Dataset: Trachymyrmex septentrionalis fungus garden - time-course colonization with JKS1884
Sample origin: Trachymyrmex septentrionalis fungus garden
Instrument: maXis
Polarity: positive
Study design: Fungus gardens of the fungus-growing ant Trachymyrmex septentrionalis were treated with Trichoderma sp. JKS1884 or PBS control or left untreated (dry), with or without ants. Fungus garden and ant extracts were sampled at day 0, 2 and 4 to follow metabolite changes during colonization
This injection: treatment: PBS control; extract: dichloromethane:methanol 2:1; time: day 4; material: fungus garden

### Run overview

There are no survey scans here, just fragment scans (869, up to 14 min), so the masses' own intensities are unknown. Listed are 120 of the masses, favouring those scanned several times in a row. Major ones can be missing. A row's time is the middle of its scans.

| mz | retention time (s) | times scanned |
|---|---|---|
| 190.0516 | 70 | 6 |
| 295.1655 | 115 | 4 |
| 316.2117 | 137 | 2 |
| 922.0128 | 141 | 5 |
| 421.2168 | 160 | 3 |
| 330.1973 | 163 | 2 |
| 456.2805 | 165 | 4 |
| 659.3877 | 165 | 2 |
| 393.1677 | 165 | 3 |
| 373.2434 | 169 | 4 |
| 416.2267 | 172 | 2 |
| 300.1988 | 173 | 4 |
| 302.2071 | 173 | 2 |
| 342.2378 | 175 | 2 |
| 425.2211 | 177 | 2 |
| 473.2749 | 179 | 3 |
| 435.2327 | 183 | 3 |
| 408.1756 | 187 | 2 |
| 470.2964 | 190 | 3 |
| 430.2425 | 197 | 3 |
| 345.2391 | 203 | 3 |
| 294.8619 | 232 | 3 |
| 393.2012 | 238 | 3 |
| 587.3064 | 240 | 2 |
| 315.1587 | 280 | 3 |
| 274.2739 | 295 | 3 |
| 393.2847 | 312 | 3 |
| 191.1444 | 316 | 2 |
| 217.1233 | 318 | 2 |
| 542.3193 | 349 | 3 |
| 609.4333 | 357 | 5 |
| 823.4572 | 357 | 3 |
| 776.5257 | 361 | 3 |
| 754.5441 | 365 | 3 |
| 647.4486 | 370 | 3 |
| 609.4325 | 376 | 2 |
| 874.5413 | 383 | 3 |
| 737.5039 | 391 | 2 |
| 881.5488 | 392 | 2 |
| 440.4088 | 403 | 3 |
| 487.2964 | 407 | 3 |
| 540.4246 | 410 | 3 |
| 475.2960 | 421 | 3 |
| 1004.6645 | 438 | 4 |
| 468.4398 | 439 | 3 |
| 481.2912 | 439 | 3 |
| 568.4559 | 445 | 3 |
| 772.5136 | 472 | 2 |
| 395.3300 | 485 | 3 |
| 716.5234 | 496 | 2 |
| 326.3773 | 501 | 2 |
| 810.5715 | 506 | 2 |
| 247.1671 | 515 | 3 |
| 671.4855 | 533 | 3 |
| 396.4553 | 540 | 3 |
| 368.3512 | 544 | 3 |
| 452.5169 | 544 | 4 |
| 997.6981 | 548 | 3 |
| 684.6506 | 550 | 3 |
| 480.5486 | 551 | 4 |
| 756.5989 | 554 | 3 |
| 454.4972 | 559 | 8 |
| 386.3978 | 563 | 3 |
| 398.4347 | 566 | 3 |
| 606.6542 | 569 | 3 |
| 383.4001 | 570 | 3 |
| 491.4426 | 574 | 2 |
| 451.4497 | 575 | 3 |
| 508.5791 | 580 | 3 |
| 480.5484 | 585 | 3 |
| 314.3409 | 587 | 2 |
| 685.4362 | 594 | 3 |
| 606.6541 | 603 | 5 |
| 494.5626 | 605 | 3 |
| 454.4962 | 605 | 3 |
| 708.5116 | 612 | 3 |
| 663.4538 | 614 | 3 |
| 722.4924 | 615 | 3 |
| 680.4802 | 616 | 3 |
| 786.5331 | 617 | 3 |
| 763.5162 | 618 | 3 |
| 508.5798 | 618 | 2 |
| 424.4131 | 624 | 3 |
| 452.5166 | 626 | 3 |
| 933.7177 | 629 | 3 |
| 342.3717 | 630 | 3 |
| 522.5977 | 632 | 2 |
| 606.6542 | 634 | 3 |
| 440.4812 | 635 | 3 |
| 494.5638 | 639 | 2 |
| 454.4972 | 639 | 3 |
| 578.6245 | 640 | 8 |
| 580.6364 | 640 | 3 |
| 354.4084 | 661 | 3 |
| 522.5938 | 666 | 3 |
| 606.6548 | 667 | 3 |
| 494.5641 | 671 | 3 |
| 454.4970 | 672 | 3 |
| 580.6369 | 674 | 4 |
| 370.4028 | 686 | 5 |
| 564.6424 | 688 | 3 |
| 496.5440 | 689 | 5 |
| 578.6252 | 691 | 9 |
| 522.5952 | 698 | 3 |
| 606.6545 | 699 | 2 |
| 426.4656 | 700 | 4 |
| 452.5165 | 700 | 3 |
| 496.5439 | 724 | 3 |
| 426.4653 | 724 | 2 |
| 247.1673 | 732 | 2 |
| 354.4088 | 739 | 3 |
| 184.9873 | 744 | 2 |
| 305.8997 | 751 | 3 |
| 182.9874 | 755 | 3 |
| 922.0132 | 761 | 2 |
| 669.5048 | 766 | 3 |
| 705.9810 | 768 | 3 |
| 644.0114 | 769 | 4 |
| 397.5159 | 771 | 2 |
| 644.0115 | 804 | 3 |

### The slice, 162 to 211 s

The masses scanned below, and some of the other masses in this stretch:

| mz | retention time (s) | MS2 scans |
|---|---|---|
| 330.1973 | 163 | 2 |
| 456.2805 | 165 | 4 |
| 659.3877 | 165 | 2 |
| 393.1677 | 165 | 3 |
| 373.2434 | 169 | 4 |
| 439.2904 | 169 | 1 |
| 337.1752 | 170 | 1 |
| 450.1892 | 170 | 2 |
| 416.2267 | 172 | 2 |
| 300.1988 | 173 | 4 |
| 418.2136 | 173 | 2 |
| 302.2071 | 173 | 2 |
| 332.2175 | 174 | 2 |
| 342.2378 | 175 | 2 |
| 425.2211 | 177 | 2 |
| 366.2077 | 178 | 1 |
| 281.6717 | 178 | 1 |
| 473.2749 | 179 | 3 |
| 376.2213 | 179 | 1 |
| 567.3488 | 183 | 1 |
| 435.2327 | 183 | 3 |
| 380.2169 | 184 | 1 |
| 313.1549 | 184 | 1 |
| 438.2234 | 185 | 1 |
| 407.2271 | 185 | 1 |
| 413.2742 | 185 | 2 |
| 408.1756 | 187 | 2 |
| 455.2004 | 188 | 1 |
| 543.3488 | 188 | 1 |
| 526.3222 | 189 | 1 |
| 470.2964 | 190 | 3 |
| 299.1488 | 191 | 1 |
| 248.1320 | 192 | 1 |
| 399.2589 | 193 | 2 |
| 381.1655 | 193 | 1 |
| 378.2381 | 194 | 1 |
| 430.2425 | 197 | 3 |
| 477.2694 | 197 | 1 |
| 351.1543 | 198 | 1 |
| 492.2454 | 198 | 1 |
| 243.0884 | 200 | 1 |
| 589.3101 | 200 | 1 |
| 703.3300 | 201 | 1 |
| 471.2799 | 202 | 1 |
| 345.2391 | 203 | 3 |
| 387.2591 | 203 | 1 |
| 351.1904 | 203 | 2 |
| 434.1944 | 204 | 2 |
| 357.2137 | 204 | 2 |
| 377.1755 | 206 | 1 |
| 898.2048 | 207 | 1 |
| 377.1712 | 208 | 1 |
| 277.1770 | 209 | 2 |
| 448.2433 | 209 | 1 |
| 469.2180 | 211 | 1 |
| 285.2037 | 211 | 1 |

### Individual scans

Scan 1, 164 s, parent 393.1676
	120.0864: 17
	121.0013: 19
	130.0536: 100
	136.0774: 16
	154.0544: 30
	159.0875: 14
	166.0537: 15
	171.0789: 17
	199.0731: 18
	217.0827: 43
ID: C16H29N2O7S+; most likely C16H28N2O7S as [M+H]+. No structure assigned.
Fragment ions: 217.0827 C8H13N2O5+; 199.0731 C8H11N2O4+; 166.0537 C5H12NO3S+; 154.0544 C4H12NO3S+; 136.0774 C8H10NO+; 130.0536 C8H6N2+•

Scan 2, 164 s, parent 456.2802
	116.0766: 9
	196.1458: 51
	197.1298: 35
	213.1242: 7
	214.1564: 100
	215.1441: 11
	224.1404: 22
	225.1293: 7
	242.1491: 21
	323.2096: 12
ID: [M+H]+ of C21H37N5O6; a weak lead is Gln-Leu-Val-Pro, CC(C)CC(NC(=O)C(N)CCC(N)=O)C(=O)NC(C(=O)N1CCCC1C(=O)O)C(C)C or something close to it. Likely class: Carboxylic acids and derivatives.
Fragment ions: 323.2096 C16H27N4O3+; 225.1293 C16H17O+; 224.1404 C11H18N3O2+; 215.1441 C15H19O+; 214.1564 C10H20N3O2+; 213.1242 C10H17N2O3+; 197.1298 C10H17N2O2+; 196.1458 C10H18N3O+
Ranked candidates for C21H37N5O6 [M+H]+: Gln-Leu-Val-Pro, CC(C)CC(NC(=O)C(N)CCC(N)=O)C(=O)NC(C(=O)N1CCCC1C(=O)O)C(C)C (23%); CCC(C)C(NC(=O)C(N)CCC(N)=O)C(=O)NC(C(=O)N1CCCC1C(=O)O)C(C)C (in silico) (6%); something else (71%)

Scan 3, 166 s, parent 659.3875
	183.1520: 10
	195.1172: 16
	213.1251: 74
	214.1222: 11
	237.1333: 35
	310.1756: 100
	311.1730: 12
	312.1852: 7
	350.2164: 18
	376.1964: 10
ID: [M+H]+ of C32H50N8O7; a weak lead is CC(C)CC(NC(=O)C(Cc1cnc[nH]1)NC(=O)C(N)C(C)C)C(=O)N1CCCC1C(=O)N1CCCC1C(=O)N1CCCC1C(=O)O or something close to it. Likely class: Polypeptides.
Fragment ions: 376.1964 C13H26N7O6+; 350.2164 C12H28N7O5+; 213.1251 C10H17N2O3+; 195.1172 C15H15+
Ranked candidates for C32H50N8O7 [M+H]+: CC(C)CC(NC(=O)C(Cc1cnc[nH]1)NC(=O)C(N)C(C)C)C(=O)N1CCCC1C(=O)N1CCCC1C(=O)N1CCCC1C(=O)O (34%); CCC(C)C(NC(=O)C(Cc1cnc[nH]1)NC(=O)C(N)C(C)C)C(=O)N1CCCC1C(=O)N1CCCC1C(=O)N1CCCC1C(=O)O (in silico) (5%); something else (61%)

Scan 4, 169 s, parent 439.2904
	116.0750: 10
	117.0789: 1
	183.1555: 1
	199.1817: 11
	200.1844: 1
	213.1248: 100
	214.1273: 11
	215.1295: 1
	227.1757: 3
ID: [M+H]+ of C22H38N4O5; a weak lead is CCC(C)C(N)C(=O)NC(CC(C)C)C(=O)N1CCCC1C(=O)N1CCCC1C(=O)O or something close to it. Likely class: Polypeptides.
Fragment ions: 213.1248 C10H17N2O3+; 199.1817 C11H23N2O+
Ranked candidates for C22H38N4O5 [M+H]+: CCC(C)C(N)C(=O)NC(CC(C)C)C(=O)N1CCCC1C(=O)N1CCCC1C(=O)O (15%); CCC(C)C(NC(=O)C(N)CC(C)C)C(=O)N1CCCC1C(=O)N1CCCC1C(=O)O (in silico) (6%); CC(C)CC(N)C(=O)NC(CC(C)C)C(=O)N1CCCC1C(=O)N1CCCC1C(=O)O (in silico) (5%); CCC(C)C(N)C(=O)NC(C(=O)N1CCCC1C(=O)N1CCCC1C(=O)O)C(C)CC (in silico) (4%); something else (70%)

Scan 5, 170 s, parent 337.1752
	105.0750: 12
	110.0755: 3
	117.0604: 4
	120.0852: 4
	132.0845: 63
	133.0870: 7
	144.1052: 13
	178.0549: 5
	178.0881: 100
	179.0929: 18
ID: Ion formula C17H25N2O5+; adduct and structure open. This scan alone may not settle the call.

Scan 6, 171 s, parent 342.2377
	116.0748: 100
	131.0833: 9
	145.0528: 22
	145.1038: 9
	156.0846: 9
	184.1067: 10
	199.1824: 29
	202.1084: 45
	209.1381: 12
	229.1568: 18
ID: Ion formula C17H32N3O4+; adduct and structure open. This scan alone may not settle the call.
Fragment ions: 229.1568 C11H21N2O3+; 202.1084 C9H16NO4+; 199.1824 C11H23N2O+; 145.0528 C9H7NO+•; 131.0833 C5H11N2O2+

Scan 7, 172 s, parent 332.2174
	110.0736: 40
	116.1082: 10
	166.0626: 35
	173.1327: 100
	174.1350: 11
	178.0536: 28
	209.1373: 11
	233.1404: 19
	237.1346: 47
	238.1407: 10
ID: Best ion formula, uncertain: C15H30N3O5+. This scan alone may not settle the call.
Fragment ions: 233.1404 C11H21O5+ (C4H9N3 lost); 173.1327 C13H17+; 166.0626 C7H8N3O2+; 116.1082 C6H14NO+
Ranked candidates for C15H29N3O5 [M+H]+: Ser-Ile-Ile, CCC(C)C(NC(=O)C(NC(=O)C(N)CO)C(C)CC)C(=O)O (10%); Thr-Val-Leu, CC(C)CC(NC(=O)C(NC(=O)C(N)C(C)O)C(C)C)C(=O)O (10%); Ser-Leu-Ile, CCC(C)C(NC(=O)C(CC(C)C)NC(=O)C(N)CO)C(=O)O (7%); Thr-Val-Ile, CCC(C)C(NC(=O)C(NC(=O)C(N)C(C)O)C(C)C)C(=O)O (3%); something else (70%)

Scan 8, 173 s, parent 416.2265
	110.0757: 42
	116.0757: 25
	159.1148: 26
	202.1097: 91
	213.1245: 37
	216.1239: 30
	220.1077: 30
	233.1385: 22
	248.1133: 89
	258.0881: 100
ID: Ion formula C20H34NO8+; adduct and structure open. This scan alone may not settle the call.

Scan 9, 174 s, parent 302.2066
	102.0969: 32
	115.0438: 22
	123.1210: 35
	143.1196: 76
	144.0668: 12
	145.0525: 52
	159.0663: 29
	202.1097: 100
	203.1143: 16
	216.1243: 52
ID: C14H28N3O4+; most likely C14H27N3O4 as [M+H]+. No structure assigned. This scan alone may not settle the call.
Fragment ions: 216.1243 C10H18NO4+ (C4H10N2 lost); 202.1097 C9H16NO4+; 159.0663 C7H11O4+; 145.0525 C9H7NO+•; 144.0668 C6H10NO3+; 143.1196 C7H15N2O+
Ranked candidates for C14H27N3O4 [M+H]+: Gly-Ile-Leu, CCC(C)C(NC(=O)CN)C(=O)NC(CC(C)C)C(=O)O (7%); Gly-Ile-Ile, CCC(C)C(NC(=O)C(NC(=O)CN)C(C)CC)C(=O)O (7%); Gly-Leu-Leu, CC(C)CC(NC(=O)C(CC(C)C)NC(=O)CN)C(=O)O (7%); Gly-Leu-Ile, CCC(C)C(NC(=O)C(CC(C)C)NC(=O)CN)C(=O)O (6%); Ala-Val-Leu, CC(C)CC(NC(=O)C(NC(=O)C(C)N)C(C)C)C(=O)O (3%); something else (70%)

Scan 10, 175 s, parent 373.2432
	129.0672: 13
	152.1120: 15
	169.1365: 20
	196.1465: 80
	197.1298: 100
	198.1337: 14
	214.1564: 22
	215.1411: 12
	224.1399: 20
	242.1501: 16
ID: C17H33N4O5+; most likely C17H32N4O5 as [M+H]+. No structure assigned.
Fragment ions: 242.1501 C11H20N3O3+; 224.1399 C11H18N3O2+; 215.1411 C10H19N2O3+; 214.1564 C10H20N3O2+; 197.1298 C10H17N2O2+; 129.0672 C5H9N2O2+

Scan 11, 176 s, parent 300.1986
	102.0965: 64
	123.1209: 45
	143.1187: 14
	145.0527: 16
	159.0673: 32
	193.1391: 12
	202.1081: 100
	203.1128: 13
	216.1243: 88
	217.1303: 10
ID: Probably not a sample metabolite as such: magnesium adduct ion, MgC12H31NO4Na+.

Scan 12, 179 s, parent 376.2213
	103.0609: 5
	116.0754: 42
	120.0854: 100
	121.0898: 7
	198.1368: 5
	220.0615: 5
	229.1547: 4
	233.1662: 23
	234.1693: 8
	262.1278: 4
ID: Best ion formula, uncertain: C20H30N3O4+. This scan alone may not settle the call. Much of the strong signal is not assigned to this ion.

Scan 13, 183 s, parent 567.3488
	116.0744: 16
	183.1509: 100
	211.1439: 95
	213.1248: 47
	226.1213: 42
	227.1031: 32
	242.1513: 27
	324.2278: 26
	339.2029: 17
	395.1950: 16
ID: Best ion formula, uncertain: C27H47N6O7+.
Fragment ions: 395.1950 C18H27N4O6+; 339.2029 C16H27N4O4+; 242.1513 C11H20N3O3+; 227.1031 C10H15N2O4+; 213.1248 C10H17N2O3+; 183.1509 C10H19N2O+

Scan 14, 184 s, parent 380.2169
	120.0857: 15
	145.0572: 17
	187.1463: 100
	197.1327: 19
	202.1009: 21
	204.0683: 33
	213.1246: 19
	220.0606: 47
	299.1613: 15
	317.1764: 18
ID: Best ion formula, uncertain: C19H30N3O5+.
Fragment ions: 299.1613 C14H23N2O5+ (C5H7N lost); 220.0606 C11H10NO4+; 213.1246 C10H17N2O3+; 204.0683 C14H8N2+•; 202.1009 C13H14O2+•; 197.1327 C15H17+; 187.1463 C9H19N2O2+
Ranked candidates for C19H29N3O5 [M+H]+: Thr-Leu-Phe, CC(C)CC(NC(=O)C(N)C(C)O)C(=O)NC(Cc1ccccc1)C(=O)O (5%); Leu-Thr-Phe, CC(C)CC(N)C(=O)NC(C(=O)NC(Cc1ccccc1)C(=O)O)C(C)O (4%); Thr-Ile-Phe, CCC(C)C(NC(=O)C(N)C(C)O)C(=O)NC(Cc1ccccc1)C(=O)O (4%); Ile-Thr-Phe, CCC(C)C(N)C(=O)NC(C(=O)NC(Cc1ccccc1)C(=O)O)C(C)O (4%); something else (83%)

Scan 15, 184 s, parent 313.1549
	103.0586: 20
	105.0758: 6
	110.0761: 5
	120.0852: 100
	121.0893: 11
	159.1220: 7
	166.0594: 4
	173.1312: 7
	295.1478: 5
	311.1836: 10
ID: Ion formula C18H21N2O3+; adduct and structure open. Much of the strong signal is not assigned to this ion.

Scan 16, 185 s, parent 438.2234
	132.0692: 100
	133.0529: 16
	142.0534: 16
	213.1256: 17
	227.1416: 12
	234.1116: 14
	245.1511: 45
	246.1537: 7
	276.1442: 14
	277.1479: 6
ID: C21H32N3O7+; most likely C21H31N3O7 as [M+H]+. No structure assigned.
Fragment ions: 276.1442 C12H22NO6+; 245.1511 C11H21N2O4+; 227.1416 C11H19N2O3+; 213.1256 C10H17N2O3+; 142.0534 C9H6N2+•; 133.0529 C8H7NO+•; 132.0692 C8H8N2+•

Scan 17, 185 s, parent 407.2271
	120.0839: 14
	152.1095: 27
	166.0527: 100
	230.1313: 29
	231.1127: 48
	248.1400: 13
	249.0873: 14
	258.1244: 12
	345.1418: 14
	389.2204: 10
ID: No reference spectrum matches. Ranked ion formulas (unconfirmed): C20H31N4O5+, score 0.14. Mass differences fit H2O to 389.2204.

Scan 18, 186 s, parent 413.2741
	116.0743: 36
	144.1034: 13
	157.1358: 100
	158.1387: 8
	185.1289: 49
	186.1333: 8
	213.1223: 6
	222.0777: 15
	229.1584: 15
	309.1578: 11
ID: Best ion formula, uncertain: C20H37N4O5+. This scan alone may not settle the call. Much of the strong signal is not assigned to this ion.

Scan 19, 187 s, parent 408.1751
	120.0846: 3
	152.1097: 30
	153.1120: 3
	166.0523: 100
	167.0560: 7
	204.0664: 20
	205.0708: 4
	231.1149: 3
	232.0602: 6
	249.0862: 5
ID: Best ion formula, uncertain: C19H26N3O7+.
Fragment ions: 232.0602 C12H10NO4+; 204.0664 C11H10NO3+; 166.0523 C11H6N2+•

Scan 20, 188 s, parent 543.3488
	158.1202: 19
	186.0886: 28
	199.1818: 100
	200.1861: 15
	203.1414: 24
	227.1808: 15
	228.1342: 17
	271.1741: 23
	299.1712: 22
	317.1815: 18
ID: Best ion formula, uncertain: C25H47N6O7+.
Fragment ions: 299.1712 C13H23N4O4+; 271.1741 C7H23N6O5+; 227.1808 C17H23+; 203.1414 C9H19N2O3+; 199.1818 C11H23N2O+; 186.0886 C7H12N3O3+
Ranked candidates for C25H46N6O7 [M+H]+: CCC(C)C(N)C(=O)NC(C(=O)NCC(=O)NCC(=O)NC(C)C(=O)NC(CC(C)C)C(=O)O)C(C)CC (15%); CCC(C)C(NC(=O)C(CC(=O)O)NC(=O)C(CC(C)C)NC(=O)C(N)CC(C)C)C(=O)NC(C)C(N)=O (5%); something else (80%)

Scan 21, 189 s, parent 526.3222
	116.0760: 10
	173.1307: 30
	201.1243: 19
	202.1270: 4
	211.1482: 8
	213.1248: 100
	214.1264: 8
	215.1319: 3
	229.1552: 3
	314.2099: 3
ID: Best ion formula, uncertain: C25H44N5O7+. Likely class: Polypeptides.
Fragment ions: 213.1248 C10H17N2O3+; 211.1482 C16H19+; 201.1243 C9H17N2O3+

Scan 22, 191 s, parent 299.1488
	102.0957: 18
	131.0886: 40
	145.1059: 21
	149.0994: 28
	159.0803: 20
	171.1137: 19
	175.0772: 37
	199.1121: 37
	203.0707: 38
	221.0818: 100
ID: Ion formula C15H23O6+; adduct and structure open. This scan alone may not settle the call. Much of the strong signal is not assigned to this ion.

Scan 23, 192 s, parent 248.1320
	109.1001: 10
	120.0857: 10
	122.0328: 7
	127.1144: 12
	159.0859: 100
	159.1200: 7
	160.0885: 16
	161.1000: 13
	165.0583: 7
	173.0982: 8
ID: Ion formula C11H22NO3S+; adduct and structure open. This scan alone may not settle the call. Much of the strong signal is not assigned to this ion.

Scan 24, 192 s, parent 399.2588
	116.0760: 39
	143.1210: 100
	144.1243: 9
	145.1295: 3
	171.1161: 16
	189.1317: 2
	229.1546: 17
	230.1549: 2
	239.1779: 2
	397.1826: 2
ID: C19H35N4O5+; most likely C19H34N4O5 as [M+H]+. No structure assigned. Much of the strong signal is not assigned to this ion.

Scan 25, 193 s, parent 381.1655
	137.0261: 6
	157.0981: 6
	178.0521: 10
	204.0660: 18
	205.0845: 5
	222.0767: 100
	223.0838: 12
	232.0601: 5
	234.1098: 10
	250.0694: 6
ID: C18H25N2O7+; most likely C18H24N2O7 as [M+H]+. No structure assigned. Likely class: Carboxylic acids and derivatives.
Fragment ions: 232.0601 C12H10NO4+; 223.0838 C8H15O7+; 222.0767 C11H12NO4+; 204.0660 C11H10NO3+; 157.0981 C7H13N2O2+

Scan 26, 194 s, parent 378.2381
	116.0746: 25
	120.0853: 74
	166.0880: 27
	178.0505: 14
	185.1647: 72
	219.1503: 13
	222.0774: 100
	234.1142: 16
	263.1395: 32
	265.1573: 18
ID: Best ion formula, uncertain: C20H32N3O4+.
Fragment ions: 265.1573 C14H21N2O3+; 263.1395 C14H19N2O3+; 234.1142 C13H16NO3+; 222.0774 C11H12NO4+; 219.1503 C13H19N2O+; 185.1647 C10H21N2O+; 178.0505 C9H8NO3+; 166.0880 C9H12NO2+

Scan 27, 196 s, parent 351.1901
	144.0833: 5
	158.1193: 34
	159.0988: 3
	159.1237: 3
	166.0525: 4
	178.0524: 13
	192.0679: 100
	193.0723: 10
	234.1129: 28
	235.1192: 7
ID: C18H27N2O5+; most likely C18H26N2O5 as [M+H]+. No structure assigned. This scan alone may not settle the call.
Fragment ions: 234.1129 C13H16NO3+; 192.0679 C13H8N2+•; 158.1193 C8H16NO2+

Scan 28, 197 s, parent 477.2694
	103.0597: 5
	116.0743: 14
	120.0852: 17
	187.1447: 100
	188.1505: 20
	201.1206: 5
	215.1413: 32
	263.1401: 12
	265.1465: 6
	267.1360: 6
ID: C24H37N4O6+; most likely C24H36N4O6 as [M+H]+. No structure assigned.
Fragment ions: 267.1360 C13H19N2O4+; 265.1465 C15H21O4+; 263.1401 C14H19N2O3+; 215.1413 C10H19N2O3+; 187.1447 C9H19N2O2+
Ranked candidates for C24H36N4O6 [M+H]+: CC(C)CC(NC(=O)C(N)C(C)O)C(=O)NC(Cc1ccccc1)C(=O)N1CCCC1C(=O)O (in silico) (5%); CCC(C)C(NC(=O)C(N)C(C)O)C(=O)NC(Cc1ccccc1)C(=O)N1CCCC1C(=O)O (in silico) (4%); CNCCCCC(NC(=O)C(C)O)C(=O)NC(Cc1ccccc1)C(=O)N1CCCC1C(=O)O (in silico) (3%); something else (88%)

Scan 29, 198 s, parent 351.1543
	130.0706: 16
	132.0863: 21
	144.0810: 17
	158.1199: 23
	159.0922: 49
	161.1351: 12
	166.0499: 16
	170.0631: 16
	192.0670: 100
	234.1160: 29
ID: C17H23N2O6+; most likely C17H22N2O6 as [M+H]+. No structure assigned. This scan alone may not settle the call.
Fragment ions: 234.1160 C16H14N2+•; 192.0670 C10H10NO3+; 166.0499 C8H8NO3+; 159.0922 C10H11N2+; 144.0810 C10H10N+
Ranked candidates for C17H22N2O6 [M+H]+: CC(C)CC(C(=O)NC(C)C(=O)O)N1Cc2c(O)cc(O)cc2C1=O (in silico) (11%); something else (89%)

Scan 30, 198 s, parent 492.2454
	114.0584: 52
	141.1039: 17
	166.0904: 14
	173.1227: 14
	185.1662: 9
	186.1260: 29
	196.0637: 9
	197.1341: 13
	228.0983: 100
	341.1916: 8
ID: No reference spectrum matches. No confident formula. Small ions: 141.1039 C7H13N2O+.

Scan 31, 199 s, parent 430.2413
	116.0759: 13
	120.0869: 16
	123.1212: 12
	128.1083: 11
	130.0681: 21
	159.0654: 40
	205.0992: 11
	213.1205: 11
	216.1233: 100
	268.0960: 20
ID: Best ion formula, uncertain: C21H36NO8+. This scan alone may not settle the call.
Fragment ions: 268.0960 C13H16O6+•; 216.1233 C10H18NO4+; 159.0654 C7H11O4+; 128.1083 C7H14NO+
Ranked candidates for C21H35NO8 [M+H]+: COC(=O)CCC(=O)OCCN1C(C)(C)CC(OC(=O)CCC(=O)OC)CC1(C)C (41%); something else (59%)

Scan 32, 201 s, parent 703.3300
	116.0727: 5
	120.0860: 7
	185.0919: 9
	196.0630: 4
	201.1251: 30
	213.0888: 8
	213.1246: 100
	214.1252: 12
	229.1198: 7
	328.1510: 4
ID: Best ion formula, uncertain: C33H47N6O11+. Likely class: Polypeptides.
Fragment ions: 328.1510 C14H22N3O6+; 213.1246 C10H17N2O3+; 201.1251 C9H17N2O3+

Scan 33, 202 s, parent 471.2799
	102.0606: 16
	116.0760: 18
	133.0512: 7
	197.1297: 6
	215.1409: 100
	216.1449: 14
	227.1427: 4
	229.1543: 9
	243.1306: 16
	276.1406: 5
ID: Best ion formula, uncertain: C22H39N4O7+.
Fragment ions: 243.1306 C6H19N4O6+; 229.1543 C11H21N2O3+; 215.1409 C10H19N2O3+; 197.1297 C10H17N2O2+

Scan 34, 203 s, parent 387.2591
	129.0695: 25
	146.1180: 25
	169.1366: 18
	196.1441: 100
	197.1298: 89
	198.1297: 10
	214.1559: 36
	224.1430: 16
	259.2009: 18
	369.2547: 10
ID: Best ion formula, uncertain: C18H35N4O5+.
Fragment ions: 224.1430 C13H20O3+•; 214.1559 C10H20N3O2+; 198.1297 C14H16N+; 197.1298 C10H17N2O2+; 146.1180 C7H16NO2+; 129.0695 C10H9+

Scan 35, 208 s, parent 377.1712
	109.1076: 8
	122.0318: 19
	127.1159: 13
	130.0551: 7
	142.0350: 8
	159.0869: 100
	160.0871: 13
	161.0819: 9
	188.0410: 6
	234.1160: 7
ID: Best ion formula, uncertain: C19H25N2O6+. This scan alone may not settle the call. Much of the strong signal is not assigned to this ion.

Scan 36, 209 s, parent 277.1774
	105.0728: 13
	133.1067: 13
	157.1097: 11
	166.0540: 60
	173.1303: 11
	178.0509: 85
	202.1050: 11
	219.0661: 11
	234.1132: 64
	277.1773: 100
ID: Best ion formula, uncertain: C15H26NaO3+. This scan alone may not settle the call. Much of the strong signal is not assigned to this ion.

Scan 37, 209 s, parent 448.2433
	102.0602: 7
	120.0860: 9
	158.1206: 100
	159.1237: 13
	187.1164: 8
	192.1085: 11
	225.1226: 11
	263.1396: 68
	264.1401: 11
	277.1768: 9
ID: Best ion formula, uncertain: C23H34N3O6+. Much of the strong signal is not assigned to this ion.

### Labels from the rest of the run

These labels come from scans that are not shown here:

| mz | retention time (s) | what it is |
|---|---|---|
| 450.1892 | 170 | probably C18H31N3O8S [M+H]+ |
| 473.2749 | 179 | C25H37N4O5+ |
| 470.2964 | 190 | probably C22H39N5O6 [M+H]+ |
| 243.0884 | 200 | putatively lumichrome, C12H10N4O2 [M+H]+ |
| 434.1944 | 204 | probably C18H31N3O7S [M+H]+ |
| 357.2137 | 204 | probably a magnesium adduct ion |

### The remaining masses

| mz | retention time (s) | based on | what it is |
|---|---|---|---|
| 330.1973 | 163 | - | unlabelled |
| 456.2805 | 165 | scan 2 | tentatively Gln-Leu-Val-Pro or an isomer, C21H37N5O6 [M+H]+ |
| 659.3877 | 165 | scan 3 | tentatively CC(C)CC(NC(=O)C(Cc1cnc[nH]1)NC(=O)C(N)C(C)C)C(=O)N1CCCC1C(=O)N1CCCC1C(=O)N1CCCC1C(=O)O or an isomer, C32H50N8O7 [M+H]+ |
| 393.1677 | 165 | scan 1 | probably C16H28N2O7S [M+H]+ |
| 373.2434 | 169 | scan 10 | probably C17H32N4O5 [M+H]+ |
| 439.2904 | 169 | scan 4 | tentatively CCC(C)C(N)C(=O)NC(CC(C)C)C(=O)N1CCCC1C(=O)N1CCCC1C(=O)O or an isomer, C22H38N4O5 [M+H]+ |
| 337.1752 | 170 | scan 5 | probably C17H25N2O5+ |
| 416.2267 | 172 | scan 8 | probably C20H34NO8+ |
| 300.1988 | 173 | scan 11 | probably a magnesium adduct ion |
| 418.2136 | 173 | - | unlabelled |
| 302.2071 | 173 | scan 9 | probably C14H27N3O4 [M+H]+ |
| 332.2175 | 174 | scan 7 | tentatively C15H30N3O5+ |
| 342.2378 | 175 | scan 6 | probably C17H32N3O4+ |
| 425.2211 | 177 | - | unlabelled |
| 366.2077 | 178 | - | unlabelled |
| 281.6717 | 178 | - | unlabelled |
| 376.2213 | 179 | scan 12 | tentatively C20H30N3O4+ (the spectrum may be mixed) |
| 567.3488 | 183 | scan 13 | tentatively C27H47N6O7+ |
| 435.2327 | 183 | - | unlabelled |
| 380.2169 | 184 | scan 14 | tentatively C19H30N3O5+ |
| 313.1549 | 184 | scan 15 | probably C18H21N2O3+ (the spectrum may be mixed) |
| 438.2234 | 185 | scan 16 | probably C21H31N3O7 [M+H]+ |
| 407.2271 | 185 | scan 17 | unlabelled |
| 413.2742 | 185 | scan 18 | tentatively C20H37N4O5+ (the spectrum may be mixed) |
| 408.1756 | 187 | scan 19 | tentatively C19H26N3O7+ |
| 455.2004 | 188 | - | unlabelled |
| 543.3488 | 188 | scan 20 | tentatively C25H47N6O7+ |
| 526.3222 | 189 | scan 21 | tentatively C25H44N5O7+ |
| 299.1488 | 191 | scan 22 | probably C15H23O6+ (the spectrum may be mixed) |
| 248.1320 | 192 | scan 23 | probably C11H22NO3S+ (the spectrum may be mixed) |
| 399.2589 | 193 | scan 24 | probably C19H34N4O5 [M+H]+ (the spectrum may be mixed) |
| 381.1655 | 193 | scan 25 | probably C18H24N2O7 [M+H]+ |
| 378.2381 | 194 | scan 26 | tentatively C20H32N3O4+ |
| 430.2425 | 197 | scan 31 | tentatively C21H36NO8+ |
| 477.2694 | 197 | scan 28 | probably C24H36N4O6 [M+H]+ |
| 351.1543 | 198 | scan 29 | probably C17H22N2O6 [M+H]+ |
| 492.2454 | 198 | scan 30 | unlabelled |
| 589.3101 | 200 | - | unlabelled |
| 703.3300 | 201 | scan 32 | tentatively C33H47N6O11+ |
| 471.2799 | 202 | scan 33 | tentatively C22H39N4O7+ |
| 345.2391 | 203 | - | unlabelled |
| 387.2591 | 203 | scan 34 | tentatively C18H35N4O5+ |
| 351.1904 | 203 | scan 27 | probably C18H26N2O5 [M+H]+ |
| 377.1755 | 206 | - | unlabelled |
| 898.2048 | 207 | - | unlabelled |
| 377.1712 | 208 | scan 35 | tentatively C19H25N2O6+ (the spectrum may be mixed) |
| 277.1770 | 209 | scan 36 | tentatively C15H26NaO3+ (the spectrum may be mixed) |
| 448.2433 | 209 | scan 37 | tentatively C23H34N3O6+ (the spectrum may be mixed) |
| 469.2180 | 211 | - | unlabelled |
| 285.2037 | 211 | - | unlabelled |